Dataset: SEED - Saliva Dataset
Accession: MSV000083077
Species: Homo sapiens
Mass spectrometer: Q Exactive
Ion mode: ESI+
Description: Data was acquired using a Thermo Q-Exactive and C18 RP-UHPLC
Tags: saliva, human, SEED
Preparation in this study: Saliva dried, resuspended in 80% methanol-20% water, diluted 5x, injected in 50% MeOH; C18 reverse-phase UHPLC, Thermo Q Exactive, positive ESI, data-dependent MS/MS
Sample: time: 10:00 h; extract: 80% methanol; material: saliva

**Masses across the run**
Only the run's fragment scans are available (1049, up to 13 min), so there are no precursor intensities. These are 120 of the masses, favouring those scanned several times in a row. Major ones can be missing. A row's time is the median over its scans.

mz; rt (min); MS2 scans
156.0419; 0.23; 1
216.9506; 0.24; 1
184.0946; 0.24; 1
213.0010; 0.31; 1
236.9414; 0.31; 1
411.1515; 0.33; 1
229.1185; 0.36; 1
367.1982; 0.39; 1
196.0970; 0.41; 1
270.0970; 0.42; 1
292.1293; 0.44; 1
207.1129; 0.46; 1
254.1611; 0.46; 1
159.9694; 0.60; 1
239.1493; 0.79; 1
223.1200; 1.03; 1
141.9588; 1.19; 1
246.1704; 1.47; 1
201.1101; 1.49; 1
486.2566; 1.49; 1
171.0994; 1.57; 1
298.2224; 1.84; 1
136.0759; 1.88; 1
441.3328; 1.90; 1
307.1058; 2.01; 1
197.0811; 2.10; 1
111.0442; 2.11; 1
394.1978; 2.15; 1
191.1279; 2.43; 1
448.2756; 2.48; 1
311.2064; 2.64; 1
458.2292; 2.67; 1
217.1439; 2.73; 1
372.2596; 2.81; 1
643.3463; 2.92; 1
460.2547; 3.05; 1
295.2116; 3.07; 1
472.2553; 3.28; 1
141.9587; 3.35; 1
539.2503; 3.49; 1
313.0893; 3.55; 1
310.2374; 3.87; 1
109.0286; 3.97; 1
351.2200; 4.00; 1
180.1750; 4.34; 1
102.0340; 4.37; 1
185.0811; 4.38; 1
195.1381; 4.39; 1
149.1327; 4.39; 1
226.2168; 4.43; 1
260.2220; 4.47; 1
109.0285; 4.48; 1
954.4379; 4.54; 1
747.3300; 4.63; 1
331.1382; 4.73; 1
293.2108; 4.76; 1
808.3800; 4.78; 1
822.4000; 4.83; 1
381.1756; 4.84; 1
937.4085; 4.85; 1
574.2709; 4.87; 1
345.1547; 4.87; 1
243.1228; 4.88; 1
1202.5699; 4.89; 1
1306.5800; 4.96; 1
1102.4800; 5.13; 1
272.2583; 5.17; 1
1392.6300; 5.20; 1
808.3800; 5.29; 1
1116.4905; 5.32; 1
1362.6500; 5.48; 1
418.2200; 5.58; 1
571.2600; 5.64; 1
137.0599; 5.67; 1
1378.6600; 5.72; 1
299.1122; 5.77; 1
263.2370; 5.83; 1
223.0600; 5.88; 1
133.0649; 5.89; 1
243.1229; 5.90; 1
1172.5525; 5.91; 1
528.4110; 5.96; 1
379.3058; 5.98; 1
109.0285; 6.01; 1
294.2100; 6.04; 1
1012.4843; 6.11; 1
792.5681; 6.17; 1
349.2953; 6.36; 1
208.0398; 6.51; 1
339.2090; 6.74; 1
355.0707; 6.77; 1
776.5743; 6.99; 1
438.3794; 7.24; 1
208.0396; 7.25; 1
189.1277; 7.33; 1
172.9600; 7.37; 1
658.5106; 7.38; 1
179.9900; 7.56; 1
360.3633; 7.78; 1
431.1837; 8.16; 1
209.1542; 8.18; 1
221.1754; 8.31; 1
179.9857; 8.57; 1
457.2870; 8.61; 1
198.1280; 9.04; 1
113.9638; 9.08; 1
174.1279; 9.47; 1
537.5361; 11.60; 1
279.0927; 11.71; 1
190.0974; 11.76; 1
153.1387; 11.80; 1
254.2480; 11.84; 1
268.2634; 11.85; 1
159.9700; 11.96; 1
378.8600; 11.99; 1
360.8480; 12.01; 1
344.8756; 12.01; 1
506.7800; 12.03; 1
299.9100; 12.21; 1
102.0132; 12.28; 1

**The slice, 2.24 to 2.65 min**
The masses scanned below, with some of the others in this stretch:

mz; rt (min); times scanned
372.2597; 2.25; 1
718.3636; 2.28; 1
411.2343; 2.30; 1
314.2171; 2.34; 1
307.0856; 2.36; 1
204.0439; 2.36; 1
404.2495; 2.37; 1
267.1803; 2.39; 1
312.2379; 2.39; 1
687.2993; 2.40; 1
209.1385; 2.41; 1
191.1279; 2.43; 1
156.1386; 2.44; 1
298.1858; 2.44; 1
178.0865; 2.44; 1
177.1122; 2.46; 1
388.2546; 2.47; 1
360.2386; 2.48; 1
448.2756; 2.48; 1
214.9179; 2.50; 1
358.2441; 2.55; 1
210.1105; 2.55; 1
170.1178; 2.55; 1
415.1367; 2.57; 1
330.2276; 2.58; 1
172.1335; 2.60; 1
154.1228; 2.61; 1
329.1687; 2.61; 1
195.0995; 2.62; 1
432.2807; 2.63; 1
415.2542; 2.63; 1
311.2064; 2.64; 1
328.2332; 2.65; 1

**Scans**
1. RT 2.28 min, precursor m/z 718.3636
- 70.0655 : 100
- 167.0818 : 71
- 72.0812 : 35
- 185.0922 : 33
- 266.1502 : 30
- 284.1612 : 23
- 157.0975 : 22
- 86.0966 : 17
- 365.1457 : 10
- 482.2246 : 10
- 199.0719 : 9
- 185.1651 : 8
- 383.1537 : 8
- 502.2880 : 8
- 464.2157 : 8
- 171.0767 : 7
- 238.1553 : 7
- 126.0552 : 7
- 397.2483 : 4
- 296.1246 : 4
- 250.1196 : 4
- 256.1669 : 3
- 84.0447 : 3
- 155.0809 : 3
Likely formula C30H51N7O13 ([M+H]+, ion C30H52N7O13+). Estimated probability 0.81. Likely class: Polypeptides.
Peak formulas, by exact mass:
m/z 70.0655 C4H8N+
m/z 72.0812 C4H10N+
m/z 86.0966 C5H12N+
m/z 126.0552 C6H8NO2+
m/z 157.0975 C7H13N2O2+
m/z 167.0818 C8H11N2O2+
m/z 171.0767 C7H11N2O3+
m/z 185.0922 C8H13N2O3+
m/z 185.1651 C10H21N2O+
m/z 199.0719 C8H11N2O4+
m/z 238.1553 C12H20N3O2+
m/z 266.1502 C13H20N3O3+
m/z 284.1612 C13H22N3O4+
m/z 397.2483 C24H33N2O3+
m/z 464.2157 C21H30N5O7+

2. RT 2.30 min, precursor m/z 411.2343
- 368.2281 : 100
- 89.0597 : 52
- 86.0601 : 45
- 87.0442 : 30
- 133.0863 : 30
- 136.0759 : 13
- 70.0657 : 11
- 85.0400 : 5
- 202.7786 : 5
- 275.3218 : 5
Neutral losses: HNCO to 368.2281. Tentative formulas, best first: C17H35N2O9+ 0.67. If C17H35N2O9+: peaks explained: 368.2281 C16H34NO8+, 136.0759 C8H10NO+, 133.0863 C6H13O3+, 89.0597 C4H9O2+, 87.0442 C4H7O2+, 86.0601 C4H8NO+, 85.0400 C3H5N2O+, 70.0657 C4H8N+. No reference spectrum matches.

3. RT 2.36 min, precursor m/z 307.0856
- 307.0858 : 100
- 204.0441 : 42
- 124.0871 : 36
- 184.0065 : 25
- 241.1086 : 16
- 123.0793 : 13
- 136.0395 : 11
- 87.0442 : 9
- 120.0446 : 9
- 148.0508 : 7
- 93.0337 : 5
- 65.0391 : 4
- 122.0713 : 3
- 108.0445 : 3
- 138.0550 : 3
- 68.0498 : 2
Likely Cc1cc(C)nc(NS(=O)(=O)c2ccc(NC=O)cc2)n1 (C13H14N4O3S, [M+H]+). Estimated probability 0.73.
Peak formulas, by exact mass:
m/z 65.0391 C5H5+
m/z 68.0498 C4H6N+
m/z 87.0442 C4H7O2+
m/z 93.0337 C6H5O+
m/z 108.0445 C6H6NO+
m/z 120.0446 C7H6NO+ (*c1ccc(NC=O)cc1)
m/z 122.0713 C6H8N3+ (*Nc1nc(C)cc(C)n1)
m/z 123.0793 C6H9N3+•
m/z 124.0871 C6H10N3+ (*Nc1nc(C)cc(C)n1)
m/z 136.0395 C7H6NO2+
m/z 138.0550 C7H8NO2+
m/z 148.0508 C7H6N3O+
m/z 184.0065 C7H6NO3S+ (*S(=O)(=O)c1ccc(NC=O)cc1)
m/z 204.0441 C6H10N3O3S+
m/z 241.1086 C13H13N4O+ (loss of H2O2S)
m/z 307.0858 precursor
Candidates for C13H14N4O3S [M+H]+, with the chance of each:
Cc1cc(C)nc(NS(=O)(=O)c2ccc(NC=O)cc2)n1, p=0.73
something else, p=0.27

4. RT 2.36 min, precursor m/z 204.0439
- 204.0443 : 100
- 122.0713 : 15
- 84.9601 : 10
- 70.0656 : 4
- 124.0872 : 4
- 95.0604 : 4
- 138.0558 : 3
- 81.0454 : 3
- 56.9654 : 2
Ion formula C6H10N3O3S+; adduct and structure open. This ion alone may not settle the call. Estimated probability 0.98.
Peak formulas, by exact mass:
m/z 70.0656 C4H8N+
m/z 81.0454 C4H5N2+
m/z 95.0604 C5H7N2+
m/z 122.0713 C6H8N3+ (loss of H2O3S)
m/z 124.0872 C6H10N3+ (loss of SO3)
m/z 204.0443 precursor

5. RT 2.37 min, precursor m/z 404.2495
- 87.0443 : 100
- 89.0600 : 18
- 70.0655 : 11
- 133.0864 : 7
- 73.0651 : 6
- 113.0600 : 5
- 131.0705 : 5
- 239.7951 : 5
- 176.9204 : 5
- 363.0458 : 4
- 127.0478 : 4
Small ions: 133.0864 C6H13O3+, 131.0705 C6H11O3+, 113.0600 C6H9O2+, 89.0600 C4H9O2+, 87.0443 C4H7O2+, 73.0651 C4H9O+, 70.0655 C4H8N+. No confident formula. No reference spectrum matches.

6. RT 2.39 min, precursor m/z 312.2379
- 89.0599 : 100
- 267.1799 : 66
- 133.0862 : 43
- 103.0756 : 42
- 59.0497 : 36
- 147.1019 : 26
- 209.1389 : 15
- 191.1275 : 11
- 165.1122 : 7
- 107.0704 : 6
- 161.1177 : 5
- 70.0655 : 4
Likely formula C14H30O6 ([M+NH4]+, ion C14H34NO6+). A better scan would help confirm this. Estimated probability 0.74.
Peak formulas, by exact mass:
m/z 59.0497 C3H7O+
m/z 89.0599 C4H9O2+
m/z 103.0756 C5H11O2+
m/z 107.0704 C4H11O3+
m/z 133.0862 C6H13O3+
m/z 147.1019 C7H15O3+
m/z 161.1177 C8H17O3+
m/z 165.1122 C7H17O4+
m/z 209.1389 C9H21O5+
m/z 267.1799 C12H27O6+ (loss of C2H7N)

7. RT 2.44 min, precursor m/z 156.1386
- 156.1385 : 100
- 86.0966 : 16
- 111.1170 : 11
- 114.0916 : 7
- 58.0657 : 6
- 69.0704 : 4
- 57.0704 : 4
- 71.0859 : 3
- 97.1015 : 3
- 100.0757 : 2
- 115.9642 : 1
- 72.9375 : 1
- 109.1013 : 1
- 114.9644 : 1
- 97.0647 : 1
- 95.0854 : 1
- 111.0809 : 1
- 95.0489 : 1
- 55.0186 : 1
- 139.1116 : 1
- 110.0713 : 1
Probably FA 9:1 amide, C9H17NO, as [M+H]+. Estimated probability 0.77.
Peak formulas, by exact mass:
m/z 57.0704 C4H9+ (loss of C5H9NO)
m/z 58.0657 C3H8N+ (loss of C6H10O)
m/z 69.0704 C5H9+ (loss of C4H9NO)
m/z 71.0859 C5H11+ (loss of C4H7NO)
m/z 86.0966 C5H12N+ (loss of C4H6O)
m/z 95.0854 C7H11+ (loss of C2H7NO)
m/z 97.0647 C6H9O+ (loss of C3H9N)
m/z 97.1015 C7H13+ (loss of C2H5NO)
m/z 100.0757 C5H10NO+ (loss of C4H8)
m/z 109.1013 C8H13+ (loss of CH5NO)
m/z 111.0809 C7H11O+ (loss of C2H7N)
m/z 111.1170 C8H15+ (loss of CH3NO)
m/z 114.0916 C6H12NO+ (loss of C3H6)
m/z 156.1385 precursor

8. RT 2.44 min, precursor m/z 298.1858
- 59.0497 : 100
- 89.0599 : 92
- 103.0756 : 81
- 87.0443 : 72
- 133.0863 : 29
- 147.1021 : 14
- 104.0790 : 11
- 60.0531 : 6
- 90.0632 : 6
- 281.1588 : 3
Tentative composition C12H28NO7+. Estimated probability 0.57.
Peak formulas, by exact mass:
m/z 59.0497 C3H7O+
m/z 87.0443 C4H7O2+
m/z 89.0599 C4H9O2+
m/z 103.0756 C5H11O2+
m/z 133.0863 C6H13O3+
m/z 147.1021 C7H15O3+
Candidates for C12H24O7 [M+NH4]+, with the chance of each:
O=CCOCCOCCOCCOCCOCCO, p=0.10
COCCOCCOCCOCCOCC(=O)OC, p=0.04
something else, p=0.86

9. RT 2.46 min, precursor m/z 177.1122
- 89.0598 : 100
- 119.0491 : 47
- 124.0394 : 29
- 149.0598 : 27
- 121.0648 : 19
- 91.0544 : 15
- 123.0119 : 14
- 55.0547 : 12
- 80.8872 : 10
Ion formula C8H17O4+; adduct and structure open.

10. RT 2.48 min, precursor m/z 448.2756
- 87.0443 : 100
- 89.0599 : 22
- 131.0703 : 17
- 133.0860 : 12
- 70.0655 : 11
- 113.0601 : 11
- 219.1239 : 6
Tentative composition C18H42NO11+. Estimated probability 0.66.
Peak formulas, by exact mass:
m/z 87.0443 C4H7O2+
m/z 89.0599 C4H9O2+
m/z 113.0601 C6H9O2+
m/z 131.0703 C6H11O3+
m/z 133.0860 C6H13O3+
m/z 219.1239 C10H19O5+

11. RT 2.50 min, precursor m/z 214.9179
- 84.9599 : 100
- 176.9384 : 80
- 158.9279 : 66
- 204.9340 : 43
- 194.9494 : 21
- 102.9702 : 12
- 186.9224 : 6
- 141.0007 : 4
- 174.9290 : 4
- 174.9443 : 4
Reads as inorganic or metal-containing ion. Estimated probability 0.80.

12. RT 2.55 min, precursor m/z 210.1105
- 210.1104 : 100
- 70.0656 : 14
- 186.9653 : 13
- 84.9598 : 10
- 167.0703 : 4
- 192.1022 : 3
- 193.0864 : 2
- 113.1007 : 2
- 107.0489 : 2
Tentative composition C9H17NNaO3+. This ion alone may not settle the call.

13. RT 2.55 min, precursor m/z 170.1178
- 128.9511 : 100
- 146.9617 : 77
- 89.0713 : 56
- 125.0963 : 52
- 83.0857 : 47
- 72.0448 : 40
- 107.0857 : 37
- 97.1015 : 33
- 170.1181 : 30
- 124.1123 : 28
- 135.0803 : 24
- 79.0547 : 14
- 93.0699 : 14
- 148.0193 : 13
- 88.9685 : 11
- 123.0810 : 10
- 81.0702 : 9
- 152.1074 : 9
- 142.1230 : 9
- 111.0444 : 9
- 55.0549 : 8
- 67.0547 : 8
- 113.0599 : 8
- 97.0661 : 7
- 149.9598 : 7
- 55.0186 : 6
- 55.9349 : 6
Ion formula C9H16NO2+; adduct and structure open. Estimated probability 0.90.
Peak formulas, by exact mass:
m/z 55.0186 C3H3O+
m/z 55.0549 C4H7+
m/z 67.0547 C5H7+
m/z 72.0448 C3H6NO+ (loss of C6H10O)
m/z 79.0547 C6H7+ (loss of C3H9NO2)
m/z 81.0702 C6H9+ (loss of C3H7NO2)
m/z 83.0857 C6H11+ (loss of C3H5NO2)
m/z 93.0699 C7H9+ (loss of C2H7NO2)
m/z 97.1015 C7H13+ (loss of C2H3NO2)
m/z 107.0857 C8H11+ (loss of CH5NO2)
m/z 111.0444 C6H7O2+ (loss of C3H9N)
m/z 113.0599 C6H9O2+ (loss of C3H7N)
m/z 123.0810 C8H11O+ (loss of CH5NO)
m/z 124.1123 C8H14N+ (loss of CH2O2)
m/z 125.0963 C8H13O+ (loss of CH3NO)
m/z 135.0803 C9H11O+ (loss of H2O + NH3)
m/z 142.1230 C8H16NO+ (loss of CO)
m/z 152.1074 C9H14NO+ (loss of H2O)
m/z 170.1181 precursor

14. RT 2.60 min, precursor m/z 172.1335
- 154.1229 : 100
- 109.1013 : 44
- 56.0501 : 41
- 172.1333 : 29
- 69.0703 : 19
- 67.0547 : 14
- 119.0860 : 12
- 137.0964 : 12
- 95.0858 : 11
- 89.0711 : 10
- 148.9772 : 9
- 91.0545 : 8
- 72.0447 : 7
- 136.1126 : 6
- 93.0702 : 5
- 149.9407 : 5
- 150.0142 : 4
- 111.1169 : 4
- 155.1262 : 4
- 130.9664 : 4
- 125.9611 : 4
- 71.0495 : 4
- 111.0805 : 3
Likely formula C9H17NO2 ([M+H]+, ion C9H18NO2+). Estimated probability 0.76.
Peak formulas, by exact mass:
m/z 56.0501 C3H6N+
m/z 67.0547 C5H7+
m/z 69.0703 C5H9+
m/z 72.0447 C3H6NO+
m/z 91.0545 C7H7+
m/z 93.0702 C7H9+
m/z 95.0858 C7H11+ (loss of C2H7NO2)
m/z 109.1013 C8H13+ (loss of CH5NO2)
m/z 111.1169 C8H15+ (loss of CH3NO2)
m/z 119.0860 C9H11+ (loss of 2 H2O + NH3)
m/z 136.1126 C9H14N+ (loss of 2 H2O)
m/z 137.0964 C9H13O+ (loss of H2O + NH3)
m/z 154.1229 C9H16NO+ (loss of H2O)
m/z 172.1333 precursor

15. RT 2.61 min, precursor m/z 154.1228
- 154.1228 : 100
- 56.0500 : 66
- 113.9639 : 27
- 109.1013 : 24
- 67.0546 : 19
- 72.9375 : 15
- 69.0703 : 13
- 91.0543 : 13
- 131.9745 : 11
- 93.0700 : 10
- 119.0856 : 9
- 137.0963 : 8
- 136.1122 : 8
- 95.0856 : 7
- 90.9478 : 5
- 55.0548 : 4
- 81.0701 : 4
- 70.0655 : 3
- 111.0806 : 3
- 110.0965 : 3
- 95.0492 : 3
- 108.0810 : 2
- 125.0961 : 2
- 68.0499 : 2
Comes out with scan 14, and the two masses fit one molecule, C9H17NO2, as [M+H]+ there and [M+H-H2O]+ here. That would make the ion C9H16NO+.
Peak formulas, by exact mass:
m/z 55.0548 C4H7+ (loss of C5H9NO)
m/z 56.0500 C3H6N+ (loss of C6H10O)
m/z 67.0546 C5H7+ (loss of C4H9NO)
m/z 69.0703 C5H9+ (loss of C4H7NO)
m/z 70.0655 C4H8N+ (loss of C5H8O)
m/z 81.0701 C6H9+ (loss of C3H7NO)
m/z 91.0543 C7H7+
m/z 93.0700 C7H9+ (loss of C2H7NO)
m/z 95.0856 C7H11+ (loss of C2H5NO)
m/z 109.1013 C8H13+ (loss of CH3NO)
m/z 110.0965 C7H12N+ (loss of C2H4O)
m/z 111.0806 C7H11O+ (loss of C2H5N)
m/z 119.0856 C9H11+ (loss of H2O + NH3)
m/z 136.1122 C9H14N+ (loss of H2O)
m/z 137.0963 C9H13O+ (loss of NH3)
m/z 154.1228 precursor

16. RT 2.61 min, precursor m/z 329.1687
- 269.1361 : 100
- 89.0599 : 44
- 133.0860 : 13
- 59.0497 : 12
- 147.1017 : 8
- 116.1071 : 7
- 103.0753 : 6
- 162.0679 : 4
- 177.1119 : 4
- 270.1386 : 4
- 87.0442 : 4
Small ions: 147.1017 C7H15O3+, 133.0860 C6H13O3+, 116.1071 C6H14NO+, 103.0753 C5H11O2+, 89.0599 C4H9O2+, 59.0497 C3H7O+. No confident formula. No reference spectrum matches.

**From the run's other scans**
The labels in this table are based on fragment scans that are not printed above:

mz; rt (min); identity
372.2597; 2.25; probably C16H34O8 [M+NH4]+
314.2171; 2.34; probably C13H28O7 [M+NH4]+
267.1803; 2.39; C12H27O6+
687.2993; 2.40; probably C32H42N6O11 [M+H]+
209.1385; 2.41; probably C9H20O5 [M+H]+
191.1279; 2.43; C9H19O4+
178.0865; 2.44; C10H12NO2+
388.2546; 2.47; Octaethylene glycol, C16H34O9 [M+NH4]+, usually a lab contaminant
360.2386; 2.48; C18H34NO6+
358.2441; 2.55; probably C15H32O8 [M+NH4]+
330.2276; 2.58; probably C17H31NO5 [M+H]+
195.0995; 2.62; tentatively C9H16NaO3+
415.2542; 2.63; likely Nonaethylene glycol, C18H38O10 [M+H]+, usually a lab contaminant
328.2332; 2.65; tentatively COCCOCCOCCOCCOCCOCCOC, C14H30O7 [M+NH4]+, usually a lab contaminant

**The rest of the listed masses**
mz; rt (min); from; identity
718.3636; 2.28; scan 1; probably C30H51N7O13 [M+H]+
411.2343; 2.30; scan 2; unknown
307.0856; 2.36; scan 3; likely Cc1cc(C)nc(NS(=O)(=O)c2ccc(NC=O)cc2)n1, C13H14N4O3S [M+H]+
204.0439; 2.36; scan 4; probably C6H10N3O3S+
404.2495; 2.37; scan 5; unknown
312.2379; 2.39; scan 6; probably C14H30O6 [M+NH4]+
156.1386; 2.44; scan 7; likely FA 9:1 amide, C9H17NO [M+H]+
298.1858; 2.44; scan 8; tentatively C12H28NO7+
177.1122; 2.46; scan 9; probably C8H17O4+
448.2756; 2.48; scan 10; tentatively C18H42NO11+
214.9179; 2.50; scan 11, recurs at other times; probably an inorganic or metal-containing ion (perhaps background, or a peak's tail)
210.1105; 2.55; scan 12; tentatively C9H17NNaO3+
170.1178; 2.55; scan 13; C9H16NO2+
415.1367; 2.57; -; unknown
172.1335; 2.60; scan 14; probably C9H17NO2 [M+H]+
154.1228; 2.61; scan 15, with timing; probably [M+H-H2O]+ of the molecule that gives 172.1335 (C9H17NO2)
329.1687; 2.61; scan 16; unknown
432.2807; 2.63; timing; probably [M+NH4]+ of the molecule that gives 415.2542 (likely Nonaethylene glycol), usually a lab contaminant
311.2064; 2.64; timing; probably [M+H]+ of the molecule that gives 328.2332 (tentatively COCCOCCOCCOCCOCCOCCOC), usually a lab contaminant

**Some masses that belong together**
- At 2.60 min, 2 masses probably come from one molecule, C9H17NO2: 172.1335 [M+H]+ and 154.1228 [M+H-H2O]+.
- At 2.63 min, 2 masses probably come from one molecule, likely Nonaethylene glycol (C18H38O10), usually a lab contaminant: 415.2542 [M+H]+ and 432.2807 [M+NH4]+.
- At 2.65 min, 2 masses probably come from one molecule, tentatively COCCOCCOCCOCCOCCOCCOC (C14H30O7), usually a lab contaminant: 328.2332 [M+NH4]+ and 311.2064 [M+H]+.